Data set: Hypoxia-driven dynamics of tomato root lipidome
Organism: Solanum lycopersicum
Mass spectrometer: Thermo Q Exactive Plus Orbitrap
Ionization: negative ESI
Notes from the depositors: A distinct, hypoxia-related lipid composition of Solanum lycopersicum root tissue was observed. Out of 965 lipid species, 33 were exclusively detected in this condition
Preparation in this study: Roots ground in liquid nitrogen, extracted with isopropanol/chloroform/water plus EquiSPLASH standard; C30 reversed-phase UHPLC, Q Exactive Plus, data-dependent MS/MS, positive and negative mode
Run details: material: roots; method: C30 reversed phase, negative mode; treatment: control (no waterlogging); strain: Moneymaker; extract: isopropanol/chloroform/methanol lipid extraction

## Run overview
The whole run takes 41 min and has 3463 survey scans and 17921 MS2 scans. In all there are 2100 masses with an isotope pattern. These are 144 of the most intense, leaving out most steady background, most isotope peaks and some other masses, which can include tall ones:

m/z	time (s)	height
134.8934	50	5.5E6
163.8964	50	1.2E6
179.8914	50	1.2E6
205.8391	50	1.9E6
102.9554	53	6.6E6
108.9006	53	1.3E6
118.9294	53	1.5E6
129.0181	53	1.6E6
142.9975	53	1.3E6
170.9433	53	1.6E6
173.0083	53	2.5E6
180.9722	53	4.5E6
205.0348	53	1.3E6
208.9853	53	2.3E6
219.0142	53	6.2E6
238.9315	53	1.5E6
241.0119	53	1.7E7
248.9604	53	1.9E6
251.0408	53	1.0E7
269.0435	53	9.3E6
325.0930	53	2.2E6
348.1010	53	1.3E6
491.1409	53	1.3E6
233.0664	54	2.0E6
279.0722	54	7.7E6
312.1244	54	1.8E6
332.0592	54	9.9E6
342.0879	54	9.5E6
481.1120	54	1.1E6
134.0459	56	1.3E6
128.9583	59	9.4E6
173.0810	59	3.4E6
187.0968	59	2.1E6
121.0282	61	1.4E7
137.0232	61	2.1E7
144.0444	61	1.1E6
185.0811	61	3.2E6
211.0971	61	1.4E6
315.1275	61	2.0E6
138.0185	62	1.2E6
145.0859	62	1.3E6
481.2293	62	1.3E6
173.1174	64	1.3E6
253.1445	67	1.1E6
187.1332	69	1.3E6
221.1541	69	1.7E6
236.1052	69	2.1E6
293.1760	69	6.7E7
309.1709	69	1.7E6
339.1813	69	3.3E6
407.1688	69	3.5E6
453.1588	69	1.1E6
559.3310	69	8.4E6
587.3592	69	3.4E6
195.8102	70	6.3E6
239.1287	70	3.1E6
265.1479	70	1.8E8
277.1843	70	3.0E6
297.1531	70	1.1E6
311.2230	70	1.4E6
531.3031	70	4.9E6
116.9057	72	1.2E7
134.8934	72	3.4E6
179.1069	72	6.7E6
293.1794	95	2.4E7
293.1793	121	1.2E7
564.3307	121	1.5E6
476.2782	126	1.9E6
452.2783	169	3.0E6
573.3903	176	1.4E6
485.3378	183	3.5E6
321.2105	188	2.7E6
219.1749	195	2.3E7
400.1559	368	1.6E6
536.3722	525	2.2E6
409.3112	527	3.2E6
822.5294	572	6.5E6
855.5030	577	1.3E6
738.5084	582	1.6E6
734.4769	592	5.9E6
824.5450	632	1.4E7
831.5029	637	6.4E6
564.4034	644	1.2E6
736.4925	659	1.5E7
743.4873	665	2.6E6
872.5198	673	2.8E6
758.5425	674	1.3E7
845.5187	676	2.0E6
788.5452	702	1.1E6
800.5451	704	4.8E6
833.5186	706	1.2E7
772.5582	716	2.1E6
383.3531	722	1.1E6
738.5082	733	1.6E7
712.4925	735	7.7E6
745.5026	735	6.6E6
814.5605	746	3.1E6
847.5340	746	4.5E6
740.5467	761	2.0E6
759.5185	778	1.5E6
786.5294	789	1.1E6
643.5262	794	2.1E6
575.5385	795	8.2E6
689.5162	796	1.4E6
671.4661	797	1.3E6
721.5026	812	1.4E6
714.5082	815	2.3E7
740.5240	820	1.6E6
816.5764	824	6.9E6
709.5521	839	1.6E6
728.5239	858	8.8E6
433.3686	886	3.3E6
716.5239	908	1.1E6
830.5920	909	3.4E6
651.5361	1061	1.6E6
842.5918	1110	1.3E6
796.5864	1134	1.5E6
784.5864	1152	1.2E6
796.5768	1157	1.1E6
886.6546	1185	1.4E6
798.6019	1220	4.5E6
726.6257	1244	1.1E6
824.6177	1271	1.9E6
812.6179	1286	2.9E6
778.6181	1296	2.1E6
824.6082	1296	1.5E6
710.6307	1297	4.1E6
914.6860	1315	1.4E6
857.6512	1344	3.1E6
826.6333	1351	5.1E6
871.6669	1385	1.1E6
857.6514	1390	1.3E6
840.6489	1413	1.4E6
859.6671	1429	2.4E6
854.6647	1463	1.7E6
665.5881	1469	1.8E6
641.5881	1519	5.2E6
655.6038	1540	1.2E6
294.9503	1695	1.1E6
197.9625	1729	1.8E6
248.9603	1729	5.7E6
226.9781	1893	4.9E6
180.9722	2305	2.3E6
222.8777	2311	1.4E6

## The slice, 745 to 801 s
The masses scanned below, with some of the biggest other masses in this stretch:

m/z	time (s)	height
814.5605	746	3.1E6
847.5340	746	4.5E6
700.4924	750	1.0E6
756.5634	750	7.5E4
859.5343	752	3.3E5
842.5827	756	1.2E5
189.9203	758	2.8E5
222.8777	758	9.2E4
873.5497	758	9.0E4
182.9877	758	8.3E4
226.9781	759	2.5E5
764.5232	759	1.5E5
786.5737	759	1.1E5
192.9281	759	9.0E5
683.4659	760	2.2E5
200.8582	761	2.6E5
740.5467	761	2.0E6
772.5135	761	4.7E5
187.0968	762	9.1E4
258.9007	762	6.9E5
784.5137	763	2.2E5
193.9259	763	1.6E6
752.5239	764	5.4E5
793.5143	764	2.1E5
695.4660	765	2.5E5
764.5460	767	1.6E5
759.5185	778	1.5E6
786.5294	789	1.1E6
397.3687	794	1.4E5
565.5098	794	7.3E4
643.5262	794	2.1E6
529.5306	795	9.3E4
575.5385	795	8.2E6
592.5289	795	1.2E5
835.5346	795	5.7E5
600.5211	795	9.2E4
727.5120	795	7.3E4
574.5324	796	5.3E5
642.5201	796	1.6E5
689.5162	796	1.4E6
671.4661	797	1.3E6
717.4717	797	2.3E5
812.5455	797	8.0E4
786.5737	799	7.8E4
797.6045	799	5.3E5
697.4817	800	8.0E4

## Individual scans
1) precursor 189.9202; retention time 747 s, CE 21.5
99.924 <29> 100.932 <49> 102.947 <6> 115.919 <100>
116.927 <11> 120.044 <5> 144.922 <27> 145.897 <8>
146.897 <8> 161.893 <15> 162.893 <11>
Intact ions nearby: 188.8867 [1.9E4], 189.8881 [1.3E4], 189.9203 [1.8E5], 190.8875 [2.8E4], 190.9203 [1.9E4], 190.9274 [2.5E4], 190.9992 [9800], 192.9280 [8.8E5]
Likely inorganic or metal-containing ion.

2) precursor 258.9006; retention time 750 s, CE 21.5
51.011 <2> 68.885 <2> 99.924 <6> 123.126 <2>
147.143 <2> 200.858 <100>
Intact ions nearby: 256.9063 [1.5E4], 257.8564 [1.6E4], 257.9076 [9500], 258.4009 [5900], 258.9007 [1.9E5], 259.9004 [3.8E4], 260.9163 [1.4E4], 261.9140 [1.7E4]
Likely inorganic or metal-containing ion.

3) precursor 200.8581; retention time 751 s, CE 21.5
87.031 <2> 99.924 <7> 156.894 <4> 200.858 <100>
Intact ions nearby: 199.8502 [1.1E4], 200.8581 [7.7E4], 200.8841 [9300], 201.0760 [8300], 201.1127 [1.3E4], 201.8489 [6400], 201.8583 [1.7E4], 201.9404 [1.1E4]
Likely inorganic or metal-containing ion. This scan alone may not settle the call.

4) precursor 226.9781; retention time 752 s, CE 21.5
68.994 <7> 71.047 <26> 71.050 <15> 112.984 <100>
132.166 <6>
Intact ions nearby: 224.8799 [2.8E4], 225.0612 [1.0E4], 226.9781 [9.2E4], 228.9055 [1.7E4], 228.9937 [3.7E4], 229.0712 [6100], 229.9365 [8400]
Likely inorganic or metal-containing ion. This scan alone may not settle the call.

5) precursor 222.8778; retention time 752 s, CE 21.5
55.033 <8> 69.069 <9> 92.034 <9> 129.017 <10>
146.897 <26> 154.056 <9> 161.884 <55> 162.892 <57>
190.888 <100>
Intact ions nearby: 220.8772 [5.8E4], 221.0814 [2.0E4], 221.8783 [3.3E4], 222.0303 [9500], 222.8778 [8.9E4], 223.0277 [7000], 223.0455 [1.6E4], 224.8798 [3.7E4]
Likely inorganic or metal-containing ion.

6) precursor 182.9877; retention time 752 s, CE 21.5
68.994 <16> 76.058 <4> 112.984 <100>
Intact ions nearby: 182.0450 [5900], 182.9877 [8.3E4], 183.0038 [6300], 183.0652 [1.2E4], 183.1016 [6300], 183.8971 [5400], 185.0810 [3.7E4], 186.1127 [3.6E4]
Likely inorganic or metal-containing ion. This scan alone may not settle the call.

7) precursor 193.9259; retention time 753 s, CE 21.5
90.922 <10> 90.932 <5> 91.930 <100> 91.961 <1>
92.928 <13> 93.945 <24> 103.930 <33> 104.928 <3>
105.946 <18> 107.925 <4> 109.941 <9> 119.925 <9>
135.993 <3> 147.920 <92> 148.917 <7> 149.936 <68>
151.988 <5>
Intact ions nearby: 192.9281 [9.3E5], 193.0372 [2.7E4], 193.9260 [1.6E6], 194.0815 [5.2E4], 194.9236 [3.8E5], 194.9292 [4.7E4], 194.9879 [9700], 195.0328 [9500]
Likely inorganic or metal-containing ion.

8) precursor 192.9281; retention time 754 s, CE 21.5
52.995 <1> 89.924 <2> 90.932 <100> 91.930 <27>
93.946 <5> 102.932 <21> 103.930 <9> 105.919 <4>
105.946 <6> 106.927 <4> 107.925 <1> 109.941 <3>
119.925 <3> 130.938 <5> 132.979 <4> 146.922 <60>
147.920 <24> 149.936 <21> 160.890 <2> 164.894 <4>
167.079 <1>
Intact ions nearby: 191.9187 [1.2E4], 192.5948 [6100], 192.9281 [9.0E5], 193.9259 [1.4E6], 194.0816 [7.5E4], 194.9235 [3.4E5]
Likely inorganic or metal-containing ion.

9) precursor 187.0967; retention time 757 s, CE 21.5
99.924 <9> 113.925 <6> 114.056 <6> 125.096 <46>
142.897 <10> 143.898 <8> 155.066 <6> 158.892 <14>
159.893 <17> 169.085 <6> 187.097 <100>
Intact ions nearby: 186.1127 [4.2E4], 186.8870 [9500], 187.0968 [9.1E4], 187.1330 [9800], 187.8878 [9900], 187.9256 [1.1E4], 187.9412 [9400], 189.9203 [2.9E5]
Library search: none. Formula: undetermined. Precursor loses H2O to 169.085.

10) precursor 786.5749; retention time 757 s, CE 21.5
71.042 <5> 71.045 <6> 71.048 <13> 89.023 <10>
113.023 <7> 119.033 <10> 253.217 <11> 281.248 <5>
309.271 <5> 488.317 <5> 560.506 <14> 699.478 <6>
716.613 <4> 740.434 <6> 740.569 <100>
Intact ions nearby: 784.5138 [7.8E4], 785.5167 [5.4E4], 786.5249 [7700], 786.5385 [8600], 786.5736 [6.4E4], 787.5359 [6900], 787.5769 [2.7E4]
The ion is C43H80NO11-. This scan alone may not settle the call.
Peak formulas, by exact mass:
  740.569 C42H78NO9- loss of CH2O2
  560.506 C36H66NO3-
  281.248 C18H33O2-
  253.217 C16H29O2-

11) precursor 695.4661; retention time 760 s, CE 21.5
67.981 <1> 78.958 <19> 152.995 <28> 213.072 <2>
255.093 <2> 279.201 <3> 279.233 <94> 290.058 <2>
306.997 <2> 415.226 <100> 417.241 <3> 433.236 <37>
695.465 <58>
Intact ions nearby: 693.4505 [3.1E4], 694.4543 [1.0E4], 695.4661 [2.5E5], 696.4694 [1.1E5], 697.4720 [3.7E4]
PA 18:2_18:2, C39H69O8P, [M-H]-; phosphatidic acid by its class-specific fragments. Double-bond positions are not determined.
Peak formulas, by exact mass:
  695.465 C39H68O8P- precursor
  433.236 C21H38O7P-
  415.226 C21H36O6P-
  279.233 C18H31O2-
  152.995 C3H6O5P-

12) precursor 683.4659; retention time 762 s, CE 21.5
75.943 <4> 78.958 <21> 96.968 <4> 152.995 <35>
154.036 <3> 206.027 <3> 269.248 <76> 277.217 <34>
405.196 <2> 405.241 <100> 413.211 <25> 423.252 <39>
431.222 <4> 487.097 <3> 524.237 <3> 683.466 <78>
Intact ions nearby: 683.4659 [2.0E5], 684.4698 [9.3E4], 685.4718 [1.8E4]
Level 3: PA 17:0_18:3 | C38H69O8P | [M-H]-.
Peak formulas, by exact mass:
  683.466 C38H68O8P- precursor
  423.252 C20H40O7P-
  405.241 C20H38O6P-
  277.217 C18H29O2-
  269.248 C17H33O2-

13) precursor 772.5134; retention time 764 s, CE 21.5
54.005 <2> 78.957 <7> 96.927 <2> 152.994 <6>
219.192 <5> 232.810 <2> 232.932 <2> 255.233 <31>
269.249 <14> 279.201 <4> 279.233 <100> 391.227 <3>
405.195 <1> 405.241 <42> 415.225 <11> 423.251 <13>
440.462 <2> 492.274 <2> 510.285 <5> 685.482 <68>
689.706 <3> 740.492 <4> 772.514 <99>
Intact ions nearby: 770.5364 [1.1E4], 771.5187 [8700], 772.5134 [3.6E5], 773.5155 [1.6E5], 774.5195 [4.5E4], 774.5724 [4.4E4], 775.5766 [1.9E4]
[M-H]- of PS 17:0_18:2, C41H76NO10P (rule-based lipid annotation). Double-bond positions are not determined.
Peak formulas, by exact mass:
  772.514 C41H75NO10P- precursor
  685.482 C38H70O8P- loss of C3H5NO2
  423.251 C20H40O7P-
  415.225 C21H36O6P-
  405.241 C20H38O6P-
  279.233 C18H31O2-
  269.249 C17H33O2-
  255.233 C16H31O2-

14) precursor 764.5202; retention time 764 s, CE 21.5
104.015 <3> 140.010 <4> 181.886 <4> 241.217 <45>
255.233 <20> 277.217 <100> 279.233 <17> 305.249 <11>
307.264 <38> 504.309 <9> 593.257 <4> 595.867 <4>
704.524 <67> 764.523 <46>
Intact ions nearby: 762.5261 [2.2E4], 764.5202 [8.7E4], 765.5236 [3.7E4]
Likely formula C43H76NO8P ([M-H]-, ion C43H75NO8P-).
Peak formulas, by exact mass:
  764.523 C43H75NO8P- precursor
  504.309 C25H47NO7P-
  307.264 C20H35O2-
  305.249 C20H33O2-
  279.233 C18H31O2-
  277.217 C18H29O2-
  255.233 C16H31O2-
  241.217 C15H29O2-

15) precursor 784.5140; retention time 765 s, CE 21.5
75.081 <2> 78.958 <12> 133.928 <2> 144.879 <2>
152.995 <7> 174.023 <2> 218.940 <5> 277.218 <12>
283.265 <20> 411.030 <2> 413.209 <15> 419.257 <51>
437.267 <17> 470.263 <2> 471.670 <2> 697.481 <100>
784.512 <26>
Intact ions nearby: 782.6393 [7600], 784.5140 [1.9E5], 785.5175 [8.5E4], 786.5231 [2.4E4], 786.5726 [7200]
PS 18:0_18:3, C42H76NO10P, [M-H]-; phosphatidylserine by its class-specific fragments. Double-bond positions are not determined.
Peak formulas, by exact mass:
  784.512 C42H75NO10P- precursor
  697.481 C39H70O8P- loss of C3H5NO2
  437.267 C21H42O7P-
  419.257 C21H40O6P-
  413.209 C21H34O6P-
  283.265 C18H35O2-
  277.218 C18H29O2-
  152.995 C3H6O5P-

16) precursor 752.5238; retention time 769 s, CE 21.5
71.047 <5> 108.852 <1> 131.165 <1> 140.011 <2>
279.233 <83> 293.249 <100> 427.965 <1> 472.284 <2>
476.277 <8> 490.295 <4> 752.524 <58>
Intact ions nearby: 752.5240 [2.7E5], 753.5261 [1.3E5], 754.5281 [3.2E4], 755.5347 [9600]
phosphatidylethanolamine; PE 18:2_19:2; C42H76NO8P; [M-H]-.
Peak formulas, by exact mass:
  752.524 C42H75NO8P- precursor
  293.249 C19H33O2-
  279.233 C18H31O2-

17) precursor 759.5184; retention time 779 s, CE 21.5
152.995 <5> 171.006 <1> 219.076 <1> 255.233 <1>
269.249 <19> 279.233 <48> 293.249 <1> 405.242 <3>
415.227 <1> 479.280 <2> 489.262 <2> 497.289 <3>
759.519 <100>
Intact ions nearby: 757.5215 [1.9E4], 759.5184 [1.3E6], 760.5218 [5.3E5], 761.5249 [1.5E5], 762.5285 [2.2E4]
Level 3: PG 17:0_18:2 | C41H77O10P | [M-H]-.
Peak formulas, by exact mass:
  759.519 C41H76O10P- precursor
  497.289 C23H46O9P-
  405.242 C20H38O6P-
  279.233 C18H31O2-
  269.249 C17H33O2-

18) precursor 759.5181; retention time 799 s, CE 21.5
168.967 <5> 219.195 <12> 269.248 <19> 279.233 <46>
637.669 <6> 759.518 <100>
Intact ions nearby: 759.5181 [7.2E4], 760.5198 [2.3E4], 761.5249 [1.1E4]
Ion formula probably C41H76O10P-.
Peak formulas, by exact mass:
  759.518 C41H76O10P- precursor
  279.233 C18H31O2-
  269.248 C17H33O2-

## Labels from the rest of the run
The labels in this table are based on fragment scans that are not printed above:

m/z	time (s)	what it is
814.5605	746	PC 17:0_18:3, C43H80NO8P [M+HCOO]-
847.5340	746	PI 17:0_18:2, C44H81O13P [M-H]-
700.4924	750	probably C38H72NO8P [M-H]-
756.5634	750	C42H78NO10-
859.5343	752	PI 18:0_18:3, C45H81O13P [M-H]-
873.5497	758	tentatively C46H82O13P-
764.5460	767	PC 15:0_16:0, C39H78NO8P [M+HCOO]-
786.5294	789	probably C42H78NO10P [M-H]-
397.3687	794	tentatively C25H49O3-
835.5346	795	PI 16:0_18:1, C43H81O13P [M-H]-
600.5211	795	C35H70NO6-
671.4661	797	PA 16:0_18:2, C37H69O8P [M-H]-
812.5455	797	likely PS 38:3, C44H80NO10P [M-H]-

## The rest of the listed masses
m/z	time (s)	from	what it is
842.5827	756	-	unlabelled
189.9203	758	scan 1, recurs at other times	probably an inorganic or metal-containing ion (perhaps background, or a peak's tail)
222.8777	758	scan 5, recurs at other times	probably an inorganic or metal-containing ion (perhaps background, or a peak's tail)
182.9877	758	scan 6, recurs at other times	probably an inorganic or metal-containing ion (perhaps background, or a peak's tail)
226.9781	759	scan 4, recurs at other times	probably an inorganic or metal-containing ion (perhaps background, or a peak's tail)
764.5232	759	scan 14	probably C43H76NO8P [M-H]-
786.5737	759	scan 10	probably C43H80NO11-
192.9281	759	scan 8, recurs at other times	probably an inorganic or metal-containing ion (perhaps background, or a peak's tail)
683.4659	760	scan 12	PA 17:0_18:3, C38H69O8P [M-H]-
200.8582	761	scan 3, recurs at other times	probably an inorganic or metal-containing ion (perhaps background, or a peak's tail)
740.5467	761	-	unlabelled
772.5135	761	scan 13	PS 17:0_18:2, C41H76NO10P [M-H]-
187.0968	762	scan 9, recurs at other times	unlabelled (perhaps background, or a peak's tail)
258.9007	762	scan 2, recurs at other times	probably an inorganic or metal-containing ion (perhaps background, or a peak's tail)
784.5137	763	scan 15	PS 18:0_18:3, C42H76NO10P [M-H]-
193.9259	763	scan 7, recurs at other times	probably an inorganic or metal-containing ion (perhaps background, or a peak's tail)
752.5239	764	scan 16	PE 18:2_19:2, C42H76NO8P [M-H]-
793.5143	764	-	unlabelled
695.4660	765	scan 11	PA 18:2_18:2, C39H69O8P [M-H]-
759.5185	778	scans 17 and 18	PG 17:0_18:2 or its isomer BMP, C41H77O10P [M-H]-
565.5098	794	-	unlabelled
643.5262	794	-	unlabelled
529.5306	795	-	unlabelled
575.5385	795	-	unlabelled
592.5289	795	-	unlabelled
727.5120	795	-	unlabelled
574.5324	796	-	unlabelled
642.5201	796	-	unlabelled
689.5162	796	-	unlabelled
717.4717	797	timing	probably [M+HCOO]- of the molecule that gives 671.4661 (PA 16:0_18:2)
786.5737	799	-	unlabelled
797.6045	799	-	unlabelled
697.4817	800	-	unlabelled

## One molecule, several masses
- At 797 s, 2 masses probably come from one molecule, PA 16:0_18:2 (C37H69O8P): 671.4661 [M-H]- and 717.4717 [M+HCOO]-.